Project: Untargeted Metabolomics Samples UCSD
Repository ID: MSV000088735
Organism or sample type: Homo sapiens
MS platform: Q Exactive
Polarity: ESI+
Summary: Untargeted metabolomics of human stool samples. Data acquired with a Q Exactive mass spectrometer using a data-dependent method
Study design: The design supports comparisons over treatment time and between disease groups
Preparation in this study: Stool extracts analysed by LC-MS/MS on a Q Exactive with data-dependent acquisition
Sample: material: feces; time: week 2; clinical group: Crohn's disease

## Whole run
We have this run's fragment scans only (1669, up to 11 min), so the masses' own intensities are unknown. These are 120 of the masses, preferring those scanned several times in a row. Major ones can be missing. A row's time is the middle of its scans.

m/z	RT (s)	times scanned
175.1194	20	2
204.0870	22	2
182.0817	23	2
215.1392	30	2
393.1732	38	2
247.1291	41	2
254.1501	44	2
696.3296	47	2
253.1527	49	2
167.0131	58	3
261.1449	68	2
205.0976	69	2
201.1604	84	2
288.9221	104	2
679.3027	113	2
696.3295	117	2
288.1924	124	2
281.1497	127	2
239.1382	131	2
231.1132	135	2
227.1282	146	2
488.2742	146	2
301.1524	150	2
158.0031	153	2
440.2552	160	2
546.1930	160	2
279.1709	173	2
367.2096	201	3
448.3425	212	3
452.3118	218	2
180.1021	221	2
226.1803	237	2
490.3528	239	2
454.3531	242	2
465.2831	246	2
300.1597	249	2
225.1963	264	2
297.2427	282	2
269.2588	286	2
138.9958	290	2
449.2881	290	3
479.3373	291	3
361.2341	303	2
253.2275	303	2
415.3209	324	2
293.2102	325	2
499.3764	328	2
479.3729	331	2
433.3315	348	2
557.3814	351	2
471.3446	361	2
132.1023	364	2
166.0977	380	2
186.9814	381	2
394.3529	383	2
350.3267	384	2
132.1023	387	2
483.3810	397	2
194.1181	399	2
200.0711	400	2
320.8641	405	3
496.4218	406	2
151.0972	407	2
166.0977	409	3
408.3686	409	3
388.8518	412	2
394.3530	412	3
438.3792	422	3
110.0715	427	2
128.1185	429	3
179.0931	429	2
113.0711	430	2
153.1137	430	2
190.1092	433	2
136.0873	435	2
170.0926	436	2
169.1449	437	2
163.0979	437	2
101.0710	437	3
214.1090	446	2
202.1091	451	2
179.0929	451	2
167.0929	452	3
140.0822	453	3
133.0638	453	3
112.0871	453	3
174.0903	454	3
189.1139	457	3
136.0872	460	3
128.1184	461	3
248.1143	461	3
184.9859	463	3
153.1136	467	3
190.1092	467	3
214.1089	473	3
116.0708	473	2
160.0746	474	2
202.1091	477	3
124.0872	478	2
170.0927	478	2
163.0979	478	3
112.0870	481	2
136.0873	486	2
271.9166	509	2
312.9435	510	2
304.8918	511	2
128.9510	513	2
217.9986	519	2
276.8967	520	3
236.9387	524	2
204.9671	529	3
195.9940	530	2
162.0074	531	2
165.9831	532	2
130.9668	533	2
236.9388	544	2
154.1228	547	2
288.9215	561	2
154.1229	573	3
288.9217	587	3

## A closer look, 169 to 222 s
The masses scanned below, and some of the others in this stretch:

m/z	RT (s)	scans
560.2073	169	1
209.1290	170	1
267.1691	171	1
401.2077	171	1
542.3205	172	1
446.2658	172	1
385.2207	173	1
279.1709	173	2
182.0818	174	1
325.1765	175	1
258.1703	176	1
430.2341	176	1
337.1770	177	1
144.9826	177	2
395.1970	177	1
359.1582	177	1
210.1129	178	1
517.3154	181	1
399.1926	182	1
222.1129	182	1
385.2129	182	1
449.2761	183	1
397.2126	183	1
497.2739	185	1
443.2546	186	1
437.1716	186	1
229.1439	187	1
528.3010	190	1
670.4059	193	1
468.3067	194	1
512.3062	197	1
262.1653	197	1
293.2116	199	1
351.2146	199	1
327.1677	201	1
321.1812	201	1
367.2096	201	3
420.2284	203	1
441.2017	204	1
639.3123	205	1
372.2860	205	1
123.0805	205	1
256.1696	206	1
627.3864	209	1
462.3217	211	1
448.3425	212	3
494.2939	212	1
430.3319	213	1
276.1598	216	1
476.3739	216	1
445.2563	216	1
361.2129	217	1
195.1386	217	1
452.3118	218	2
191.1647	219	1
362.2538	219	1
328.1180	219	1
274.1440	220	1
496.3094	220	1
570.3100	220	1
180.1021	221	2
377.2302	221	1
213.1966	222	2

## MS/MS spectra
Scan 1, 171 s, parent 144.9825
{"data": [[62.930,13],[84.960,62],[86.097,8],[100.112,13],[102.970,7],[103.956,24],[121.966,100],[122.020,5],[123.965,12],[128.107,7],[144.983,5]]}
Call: Reads as inorganic or metal-containing ion. Estimated probability 0.80.

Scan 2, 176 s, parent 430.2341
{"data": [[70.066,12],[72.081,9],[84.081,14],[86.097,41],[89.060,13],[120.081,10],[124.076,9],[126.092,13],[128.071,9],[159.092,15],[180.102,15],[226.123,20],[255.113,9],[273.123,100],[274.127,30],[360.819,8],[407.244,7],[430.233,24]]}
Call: Fragments with one fitting formula: 159.092 C10H11N2+, 128.071 C6H10NO2+, 126.092 C7H12NO+, 124.076 C7H10NO+, 120.081 C8H10N+, 89.060 C4H9O2+, 86.097 C5H12N+, 84.081 C5H10N+, 72.081 C4H10N+, 70.066 C4H8N+.

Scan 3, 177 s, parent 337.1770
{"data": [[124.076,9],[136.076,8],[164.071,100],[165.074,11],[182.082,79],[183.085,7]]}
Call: Tentative composition C17H25N2O5+. A better scan would help confirm this. Estimated probability 0.72.
Assigned peaks: m/z 124.076 C7H10NO+; m/z 136.076 C8H10NO+; m/z 164.071 C9H10NO2+ loss of C8H15NO3; m/z 182.082 C9H12NO3+ loss of C8H13NO2

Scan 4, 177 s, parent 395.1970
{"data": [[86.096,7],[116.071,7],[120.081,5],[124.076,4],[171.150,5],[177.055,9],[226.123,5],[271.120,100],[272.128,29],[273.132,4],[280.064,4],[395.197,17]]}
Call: Tentative composition C23H27N2O4+. Estimated probability 0.81.
Assigned peaks: m/z 86.096 C5H12N+; m/z 116.071 C5H10NO2+; m/z 120.081 C8H10N+; m/z 124.076 C7H10NO+; m/z 171.150 C9H19N2O+; m/z 177.055 C10H9O3+; m/z 226.123 C15H16NO+ loss of C8H11NO3; m/z 271.120 C16H17NO3+•; m/z 395.197 precursor

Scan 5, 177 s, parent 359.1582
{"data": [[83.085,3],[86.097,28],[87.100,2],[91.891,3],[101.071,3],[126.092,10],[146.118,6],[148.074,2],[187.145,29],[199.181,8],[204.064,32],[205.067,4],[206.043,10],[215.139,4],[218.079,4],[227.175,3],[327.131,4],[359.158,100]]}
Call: Likely formula C17H24N2O5 ([M+Na]+, ion C17H24N2NaO5+). A better scan would help confirm this. Estimated probability 0.75.
Assigned peaks: m/z 83.085 C6H11+; m/z 86.097 C5H12N+; m/z 101.071 C4H9N2O+; m/z 126.092 C7H12NO+; m/z 146.118 C7H16NO2+; m/z 148.074 C7H11NNaO+; m/z 187.145 C9H19N2O2+ loss of C8H5NaO3; m/z 204.064 C9H11NNaO3+ loss of C8H13NO2; m/z 206.043 C8H9NNaO4+ loss of C9H15NO; m/z 215.139 C10H19N2O3+ loss of C7H5NaO2; m/z 218.079 C10H13NNaO3+ loss of C7H11NO2; m/z 327.131 C16H20N2NaO4+ loss of CH4O; m/z 359.158 precursor

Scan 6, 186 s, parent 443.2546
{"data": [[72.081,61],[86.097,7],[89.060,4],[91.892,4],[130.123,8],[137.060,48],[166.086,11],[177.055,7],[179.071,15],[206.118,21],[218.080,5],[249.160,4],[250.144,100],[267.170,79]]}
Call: Likely formula C25H34N2O5 ([M+H]+, ion C25H35N2O5+). Estimated probability 0.80.
Assigned peaks: m/z 72.081 C4H10N+; m/z 86.097 C5H12N+; m/z 130.123 C7H16NO+; m/z 137.060 C8H9O2+; m/z 166.086 C9H12NO2+; m/z 177.055 C10H9O3+; m/z 179.071 C10H11O3+; m/z 206.118 C12H16NO2+; m/z 249.160 C14H21N2O2+ loss of C11H14O3; m/z 250.144 C14H20NO3+ loss of C11H15NO2; m/z 267.170 C14H23N2O3+ loss of C11H12O2

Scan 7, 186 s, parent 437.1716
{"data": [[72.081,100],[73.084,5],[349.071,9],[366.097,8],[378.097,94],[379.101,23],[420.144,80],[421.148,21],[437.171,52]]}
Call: Tentative composition C24H25N2O6+. Estimated probability 0.82.
Assigned peaks: m/z 72.081 C4H10N+; m/z 349.071 C20H13O6+ loss of C4H12N2; m/z 366.097 C20H16NO6+ loss of C4H9N; m/z 378.097 C21H16NO6+ loss of C3H9N; m/z 420.144 C24H22NO6+ loss of NH3; m/z 437.171 precursor

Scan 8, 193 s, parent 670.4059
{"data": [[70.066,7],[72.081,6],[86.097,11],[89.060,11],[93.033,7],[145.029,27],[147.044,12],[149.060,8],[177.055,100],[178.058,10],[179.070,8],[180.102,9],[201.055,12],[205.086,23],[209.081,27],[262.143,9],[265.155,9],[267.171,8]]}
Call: Formula candidates: C37H56N3O8+ 0.09. Fragments with one fitting formula: 93.033 C6H5O+, 89.060 C4H9O2+, 86.097 C5H12N+, 72.081 C4H10N+, 70.066 C4H8N+.

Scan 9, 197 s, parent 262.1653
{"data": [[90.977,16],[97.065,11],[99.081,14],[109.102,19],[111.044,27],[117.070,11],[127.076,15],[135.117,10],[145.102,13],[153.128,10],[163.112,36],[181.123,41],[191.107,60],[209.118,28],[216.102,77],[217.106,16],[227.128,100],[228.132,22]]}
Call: Likely formula C12H20O5 ([M+NH4]+, ion C12H24NO5+). Estimated probability 0.94.
Assigned peaks: m/z 97.065 C6H9O+ loss of C6H15NO4; m/z 99.081 C6H11O+ loss of C6H13NO4; m/z 109.102 C8H13+ loss of C4H11NO5; m/z 111.044 C6H7O2+; m/z 117.070 C9H9+; m/z 127.076 C7H11O2+ loss of C5H13NO3; m/z 135.117 C10H15+; m/z 145.102 C11H13+; m/z 153.128 C10H17O+ loss of C2H7NO4; m/z 163.112 C11H15O+; m/z 181.123 C11H17O2+; m/z 191.107 C12H15O2+; m/z 209.118 C12H17O3+ loss of 2 H2O + NH3; m/z 227.128 C12H19O4+ loss of H2O + NH3

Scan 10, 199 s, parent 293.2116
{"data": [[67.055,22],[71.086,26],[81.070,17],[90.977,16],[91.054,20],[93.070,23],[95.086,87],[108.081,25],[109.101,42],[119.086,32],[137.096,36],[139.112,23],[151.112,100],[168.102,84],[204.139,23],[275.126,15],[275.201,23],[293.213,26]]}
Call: The ion is C18H29O3+. Estimated probability 1.00.
Assigned peaks: m/z 67.055 C5H7+; m/z 71.086 C5H11+; m/z 81.070 C6H9+; m/z 91.054 C7H7+; m/z 93.070 C7H9+; m/z 95.086 C7H11+ loss of C11H18O3; m/z 109.101 C8H13+ loss of C10H16O3; m/z 119.086 C9H11+ loss of C9H18O3; m/z 137.096 C9H13O+ loss of C9H16O2; m/z 139.112 C9H15O+ loss of C9H14O2; m/z 151.112 C10H15O+ loss of C8H14O2; m/z 275.201 C18H27O2+ loss of H2O; m/z 293.213 precursor

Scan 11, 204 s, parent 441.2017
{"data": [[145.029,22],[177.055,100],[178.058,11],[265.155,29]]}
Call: [M+H]+ of Diferuloyl putrescine (C24H28N2O6); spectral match. COc1cc(C=CC(=O)NCCCCNC(=O)C=Cc2ccc(O)c(OC)c2)ccc1O.
Assigned peaks: m/z 145.029 C9H5O2+; m/z 177.055 C10H9O3+ feruloyl acylium; m/z 265.155 C14H21N2O3+ loss of C10H8O3

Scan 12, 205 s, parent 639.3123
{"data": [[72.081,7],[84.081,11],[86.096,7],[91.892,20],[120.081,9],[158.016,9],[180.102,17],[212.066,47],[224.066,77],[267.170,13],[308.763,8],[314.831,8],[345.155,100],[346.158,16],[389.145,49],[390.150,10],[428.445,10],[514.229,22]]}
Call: Fragments with one fitting formula: 120.081 C8H10N+, 86.096 C5H12N+, 84.081 C5H10N+, 72.081 C4H10N+.

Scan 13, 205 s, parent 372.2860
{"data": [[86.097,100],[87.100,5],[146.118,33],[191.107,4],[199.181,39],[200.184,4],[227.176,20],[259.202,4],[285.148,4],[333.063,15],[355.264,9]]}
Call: Likely formula C19H37N3O4 ([M+H]+, ion C19H38N3O4+). Estimated probability 0.95.
Assigned peaks: m/z 86.097 C5H12N+; m/z 146.118 C7H16NO2+; m/z 191.107 C12H15O2+; m/z 199.181 C11H23N2O+ loss of C8H15NO3; m/z 227.176 C12H23N2O2+ loss of C7H15NO2; m/z 259.202 C13H27N2O3+ loss of C6H11NO

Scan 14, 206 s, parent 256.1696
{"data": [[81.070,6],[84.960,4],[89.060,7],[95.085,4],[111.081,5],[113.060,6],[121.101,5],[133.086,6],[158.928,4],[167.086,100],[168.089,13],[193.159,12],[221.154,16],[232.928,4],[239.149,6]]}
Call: The ion is C17H22NO+. Estimated probability 0.95.
Assigned peaks: m/z 81.070 C6H9+ loss of C11H13NO; m/z 95.085 C7H11+ loss of C10H11NO; m/z 111.081 C7H11O+ loss of C10H11N; m/z 121.101 C9H13+ loss of C8H9NO; m/z 167.086 C13H11+ loss of C4H11NO

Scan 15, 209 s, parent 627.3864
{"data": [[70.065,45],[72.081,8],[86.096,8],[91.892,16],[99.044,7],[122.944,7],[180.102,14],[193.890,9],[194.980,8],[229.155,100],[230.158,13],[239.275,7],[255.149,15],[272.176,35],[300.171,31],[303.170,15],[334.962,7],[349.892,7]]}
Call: Likely formula C33H50N6O6 ([M+H]+, ion C33H51N6O6+). Estimated probability 0.96.
Assigned peaks: m/z 70.065 C4H8N+; m/z 72.081 C4H10N+; m/z 86.096 C5H12N+; m/z 99.044 C5H7O2+; m/z 180.102 C10H14NO2+; m/z 229.155 C11H21N2O3+; m/z 239.275 C17H35+; m/z 255.149 C16H19N2O+; m/z 272.176 C16H22N3O+; m/z 300.171 C17H22N3O2+; m/z 303.170 C17H23N2O3+

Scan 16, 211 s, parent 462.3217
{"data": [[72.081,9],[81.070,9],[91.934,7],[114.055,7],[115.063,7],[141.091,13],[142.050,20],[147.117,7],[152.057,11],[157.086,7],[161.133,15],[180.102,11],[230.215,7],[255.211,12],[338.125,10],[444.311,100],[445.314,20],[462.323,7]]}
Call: The ion is C27H44NO5+. Estimated probability 0.96. Likely class: Steroids and steroid derivatives.
Assigned peaks: m/z 72.081 C4H10N+; m/z 81.070 C6H9+; m/z 114.055 C5H8NO2+; m/z 141.091 C8H13O2+; m/z 142.050 C6H8NO3+; m/z 147.117 C11H15+; m/z 157.086 C8H13O3+; m/z 161.133 C12H17+; m/z 180.102 C10H14NO2+; m/z 255.211 C19H27+; m/z 444.311 C27H42NO4+ loss of H2O; m/z 462.323 precursor

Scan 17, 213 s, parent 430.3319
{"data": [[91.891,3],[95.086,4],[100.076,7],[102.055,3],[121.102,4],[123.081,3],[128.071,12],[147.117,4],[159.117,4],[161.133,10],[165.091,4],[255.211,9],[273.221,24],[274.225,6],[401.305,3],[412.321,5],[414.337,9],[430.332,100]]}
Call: The ion is C27H44NO3+. Estimated probability 1.00. Likely class: Steroids and steroid derivatives.
Assigned peaks: m/z 95.086 C7H11+; m/z 100.076 C5H10NO+; m/z 102.055 C4H8NO2+; m/z 121.102 C9H13+; m/z 123.081 C8H11O+; m/z 128.071 C6H10NO2+; m/z 147.117 C11H15+; m/z 159.117 C12H15+; m/z 161.133 C12H17+; m/z 165.091 C10H13O2+; m/z 255.211 C19H27+ loss of C8H17NO3; m/z 273.221 C19H29O+ loss of C8H15NO2; m/z 401.305 C26H41O3+ loss of CH3N; m/z 412.321 C27H42NO2+ loss of H2O; m/z 430.332 precursor

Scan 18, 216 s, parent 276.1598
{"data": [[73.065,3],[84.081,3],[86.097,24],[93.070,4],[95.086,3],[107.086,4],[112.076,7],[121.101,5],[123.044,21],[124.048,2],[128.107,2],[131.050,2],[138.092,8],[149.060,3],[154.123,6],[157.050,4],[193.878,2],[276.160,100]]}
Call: Likely formula C16H21NO3 ([M+H]+, ion C16H22NO3+). Estimated probability 0.91.
Assigned peaks: m/z 73.065 C4H9O+; m/z 84.081 C5H10N+ loss of C11H12O3; m/z 86.097 C5H12N+ loss of C11H10O3; m/z 93.070 C7H9+ loss of C9H13NO3; m/z 95.086 C7H11+ loss of C9H11NO3; m/z 107.086 C8H11+ loss of C8H11NO3; m/z 112.076 C6H10NO+ loss of C10H12O2; m/z 121.101 C9H13+ loss of C7H9NO3; m/z 123.044 C7H7O2+ loss of C9H15NO; m/z 128.107 C7H14NO+ loss of C9H8O2; m/z 131.050 C9H7O+ loss of C7H15NO2; m/z 138.092 C8H12NO+ loss of C8H10O2; m/z 149.060 C9H9O2+ loss of C7H13NO; m/z 154.123 C9H16NO+ loss of C7H6O2; m/z 276.160 precursor
Candidates for C16H21NO3 [M+H]+, with the chance of each: O=C(C=CCCc1ccc(O)c(O)c1)N1CCCCC1 (in silico) (0.18); other (0.82)

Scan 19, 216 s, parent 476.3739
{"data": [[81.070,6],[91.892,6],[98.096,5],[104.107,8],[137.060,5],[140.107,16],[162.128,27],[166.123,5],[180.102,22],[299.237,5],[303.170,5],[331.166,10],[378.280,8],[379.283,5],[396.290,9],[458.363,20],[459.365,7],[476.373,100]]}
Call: Tentative composition C29H50NO4+. A better scan would help confirm this. Estimated probability 0.85.
Assigned peaks: m/z 81.070 C6H9+; m/z 98.096 C6H12N+; m/z 104.107 C5H14NO+; m/z 137.060 C8H9O2+; m/z 140.107 C8H14NO+; m/z 162.128 C11H16N+; m/z 166.123 C10H16NO+; m/z 180.102 C10H14NO2+; m/z 299.237 C21H31O+ loss of C8H19NO3; m/z 378.280 C26H36NO+; m/z 396.290 C26H38NO2+; m/z 458.363 C29H48NO3+ loss of H2O; m/z 476.373 precursor

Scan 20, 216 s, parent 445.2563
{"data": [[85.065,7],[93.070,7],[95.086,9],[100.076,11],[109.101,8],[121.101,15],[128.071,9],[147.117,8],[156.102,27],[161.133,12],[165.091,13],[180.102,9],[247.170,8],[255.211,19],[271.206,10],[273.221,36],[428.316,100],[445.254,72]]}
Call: Fragments with one fitting formula: 161.133 C12H17+, 156.102 C8H14NO2+, 147.117 C11H15+, 128.071 C6H10NO2+, 121.101 C9H13+, 109.101 C8H13+, 100.076 C5H10NO+, 95.086 C7H11+, 93.070 C7H9+, 85.065 C5H9O+.

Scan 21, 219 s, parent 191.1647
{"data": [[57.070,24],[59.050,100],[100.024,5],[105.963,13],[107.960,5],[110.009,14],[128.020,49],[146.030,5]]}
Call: Likely formula C10H22O3 ([M+H]+, ion C10H23O3+). Estimated probability 0.91. Likely class: Organooxygen compounds.
Assigned peaks: m/z 57.070 C4H9+ loss of C6H14O3; m/z 59.050 C3H7O+ loss of C7H16O2
Candidates for C10H22O3 [M+H]+, with the chance of each: 1-(1-butoxypropan-2-yloxy)propan-2-ol, CCCCOCC(C)OCC(C)O (0.27); 2-(2-butoxypropoxy)propan-1-ol, CCCCOC(C)COC(C)CO (0.05); 3-(3-butoxypropoxy)propan-1-ol, CCCCOCCCOCCCO (in silico) (0.03); 1-(2-butoxypropoxy)propan-2-ol, CCCCOC(C)COCC(C)O (0.03); other (0.62)

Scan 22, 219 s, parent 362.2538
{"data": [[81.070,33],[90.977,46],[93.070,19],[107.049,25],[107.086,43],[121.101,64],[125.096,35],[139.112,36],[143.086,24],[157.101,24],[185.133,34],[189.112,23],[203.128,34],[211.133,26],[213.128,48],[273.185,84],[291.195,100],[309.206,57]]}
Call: Likely formula C18H32O6 ([M+NH4]+, ion C18H36NO6+). Estimated probability 0.94.
Assigned peaks: m/z 81.070 C6H9+; m/z 93.070 C7H9+; m/z 107.049 C7H7O+; m/z 107.086 C8H11+; m/z 121.101 C9H13+; m/z 125.096 C8H13O+; m/z 139.112 C9H15O+; m/z 143.086 C11H11+; m/z 157.101 C12H13+; m/z 185.133 C14H17+; m/z 189.112 C9H17O4+ loss of C9H19NO2; m/z 203.128 C10H19O4+ loss of C8H17NO2; m/z 273.185 C18H25O2+; m/z 291.195 C18H27O3+; m/z 309.206 C18H29O4+ loss of 2 H2O + NH3
Candidates for C18H32O6 [M+NH4]+, with the chance of each: delta14-10-PhytoF, CCC(O)C=CC1OC(C(O)CCCCCCCC(=O)O)CC1O (0.14); delta14-9-PhytoF, CCC(O)C=CC(O)C1CC(O)C(CCCCCCCC(=O)O)O1 (0.07); FA 18:2+4O, CCC(O)C1CC(O)C(C=CC(O)CCCCCCCC(=O)O)O1 (0.04); 9-hydroxy-10-oxooctadecanedioic acid, O=C(O)CCCCCCCC(=O)C(O)CCCCCCCC(=O)O (0.03); other (0.72)

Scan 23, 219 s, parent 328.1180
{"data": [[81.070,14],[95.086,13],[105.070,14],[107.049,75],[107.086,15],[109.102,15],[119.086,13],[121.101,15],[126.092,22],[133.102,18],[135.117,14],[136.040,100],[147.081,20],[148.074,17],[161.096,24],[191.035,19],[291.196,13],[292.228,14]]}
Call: Tentative composition C18H18NO5+. Estimated probability 0.57.
Assigned peaks: m/z 81.070 C6H9+; m/z 95.086 C7H11+; m/z 105.070 C8H9+; m/z 107.049 C7H7O+; m/z 107.086 C8H11+; m/z 109.102 C8H13+; m/z 119.086 C9H11+; m/z 121.101 C9H13+; m/z 126.092 C7H12NO+; m/z 133.102 C10H13+ loss of C8H5NO5; m/z 136.040 C7H6NO2+ loss of C11H12O3; m/z 147.081 C10H11O+ loss of C8H7NO4; m/z 161.096 C11H13O+ loss of C7H5NO4; m/z 191.035 C10H7O4+ loss of C8H11NO

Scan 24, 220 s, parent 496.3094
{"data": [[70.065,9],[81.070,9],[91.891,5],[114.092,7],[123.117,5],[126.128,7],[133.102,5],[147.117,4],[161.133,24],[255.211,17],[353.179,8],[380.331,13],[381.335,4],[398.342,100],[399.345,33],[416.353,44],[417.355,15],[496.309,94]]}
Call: Likely formula C27H45NO5S ([M+H]+, ion C27H46NO5S+). Estimated probability 0.97.
Assigned peaks: m/z 70.065 C4H8N+; m/z 81.070 C6H9+; m/z 114.092 C6H12NO+; m/z 123.117 C9H15+; m/z 126.128 C8H16N+; m/z 133.102 C10H13+; m/z 147.117 C11H15+; m/z 161.133 C12H17+; m/z 255.211 C19H27+; m/z 353.179 C19H29O4S+ loss of C8H17NO; m/z 398.342 C27H44NO+ loss of H2O4S; m/z 416.353 C27H46NO2+ loss of SO3; m/z 496.309 precursor
Candidates for C27H45NO5S [M+H]+, with the chance of each: CC1CCC2(NC1)OC1CC3C4CCC5CC(OS(=O)(=O)O)CCC5(C)C4CCC3(C)C1C2C (in silico) (0.19); other (0.81)

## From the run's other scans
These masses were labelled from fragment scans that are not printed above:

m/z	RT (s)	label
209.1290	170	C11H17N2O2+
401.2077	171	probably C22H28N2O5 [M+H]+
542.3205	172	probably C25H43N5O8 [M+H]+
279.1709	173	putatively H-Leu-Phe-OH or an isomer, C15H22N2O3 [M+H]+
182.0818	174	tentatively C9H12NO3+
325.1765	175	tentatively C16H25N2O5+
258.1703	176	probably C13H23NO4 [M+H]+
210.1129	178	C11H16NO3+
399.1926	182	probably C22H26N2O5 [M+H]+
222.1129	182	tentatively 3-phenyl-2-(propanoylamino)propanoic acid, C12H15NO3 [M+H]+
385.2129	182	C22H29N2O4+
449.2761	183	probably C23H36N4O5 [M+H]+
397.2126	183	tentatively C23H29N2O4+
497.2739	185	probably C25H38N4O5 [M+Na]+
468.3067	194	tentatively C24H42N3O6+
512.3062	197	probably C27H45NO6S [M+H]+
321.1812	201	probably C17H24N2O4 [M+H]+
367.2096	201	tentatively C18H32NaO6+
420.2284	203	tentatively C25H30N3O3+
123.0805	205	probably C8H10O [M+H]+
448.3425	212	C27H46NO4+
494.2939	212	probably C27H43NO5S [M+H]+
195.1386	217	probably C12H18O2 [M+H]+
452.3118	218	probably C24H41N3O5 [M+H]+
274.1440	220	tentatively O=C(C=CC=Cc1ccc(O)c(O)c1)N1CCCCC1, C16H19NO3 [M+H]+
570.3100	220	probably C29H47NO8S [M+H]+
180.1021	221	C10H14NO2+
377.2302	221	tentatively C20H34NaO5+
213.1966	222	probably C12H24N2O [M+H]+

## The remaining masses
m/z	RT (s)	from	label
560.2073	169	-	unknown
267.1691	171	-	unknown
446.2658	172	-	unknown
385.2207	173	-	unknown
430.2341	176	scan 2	unknown
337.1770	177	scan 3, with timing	probably [M+H]+ of the molecule that gives 359.1582 (C17H24N2O5)
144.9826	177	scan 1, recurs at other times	probably an inorganic or metal-containing ion (perhaps background, or a peak's tail)
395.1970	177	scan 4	tentatively C23H27N2O4+
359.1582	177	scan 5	probably C17H24N2O5 [M+Na]+
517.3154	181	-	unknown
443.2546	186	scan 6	probably C25H34N2O5 [M+H]+
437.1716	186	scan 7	tentatively C24H25N2O6+
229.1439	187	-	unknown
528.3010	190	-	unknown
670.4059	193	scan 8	unknown
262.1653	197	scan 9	probably C12H20O5 [M+NH4]+
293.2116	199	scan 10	C18H29O3+
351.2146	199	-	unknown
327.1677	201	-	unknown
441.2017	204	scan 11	putatively Diferuloyl putrescine, C24H28N2O6 [M+H]+
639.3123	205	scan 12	unknown
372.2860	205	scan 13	probably C19H37N3O4 [M+H]+
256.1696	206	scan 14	C17H22NO+
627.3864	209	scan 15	probably C33H50N6O6 [M+H]+
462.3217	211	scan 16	C27H44NO5+
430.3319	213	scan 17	C27H44NO3+
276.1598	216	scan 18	probably C16H21NO3 [M+H]+
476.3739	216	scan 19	tentatively C29H50NO4+
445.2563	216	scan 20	unknown
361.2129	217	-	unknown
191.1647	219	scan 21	probably C10H22O3 [M+H]+
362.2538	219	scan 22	probably C18H32O6 [M+NH4]+
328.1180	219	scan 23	tentatively C18H18NO5+
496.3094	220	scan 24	probably C27H45NO5S [M+H]+

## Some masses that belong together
- At 177 s, 2 masses probably come from one molecule, C17H24N2O5: 359.1582 [M+Na]+ and 337.1770 [M+H]+.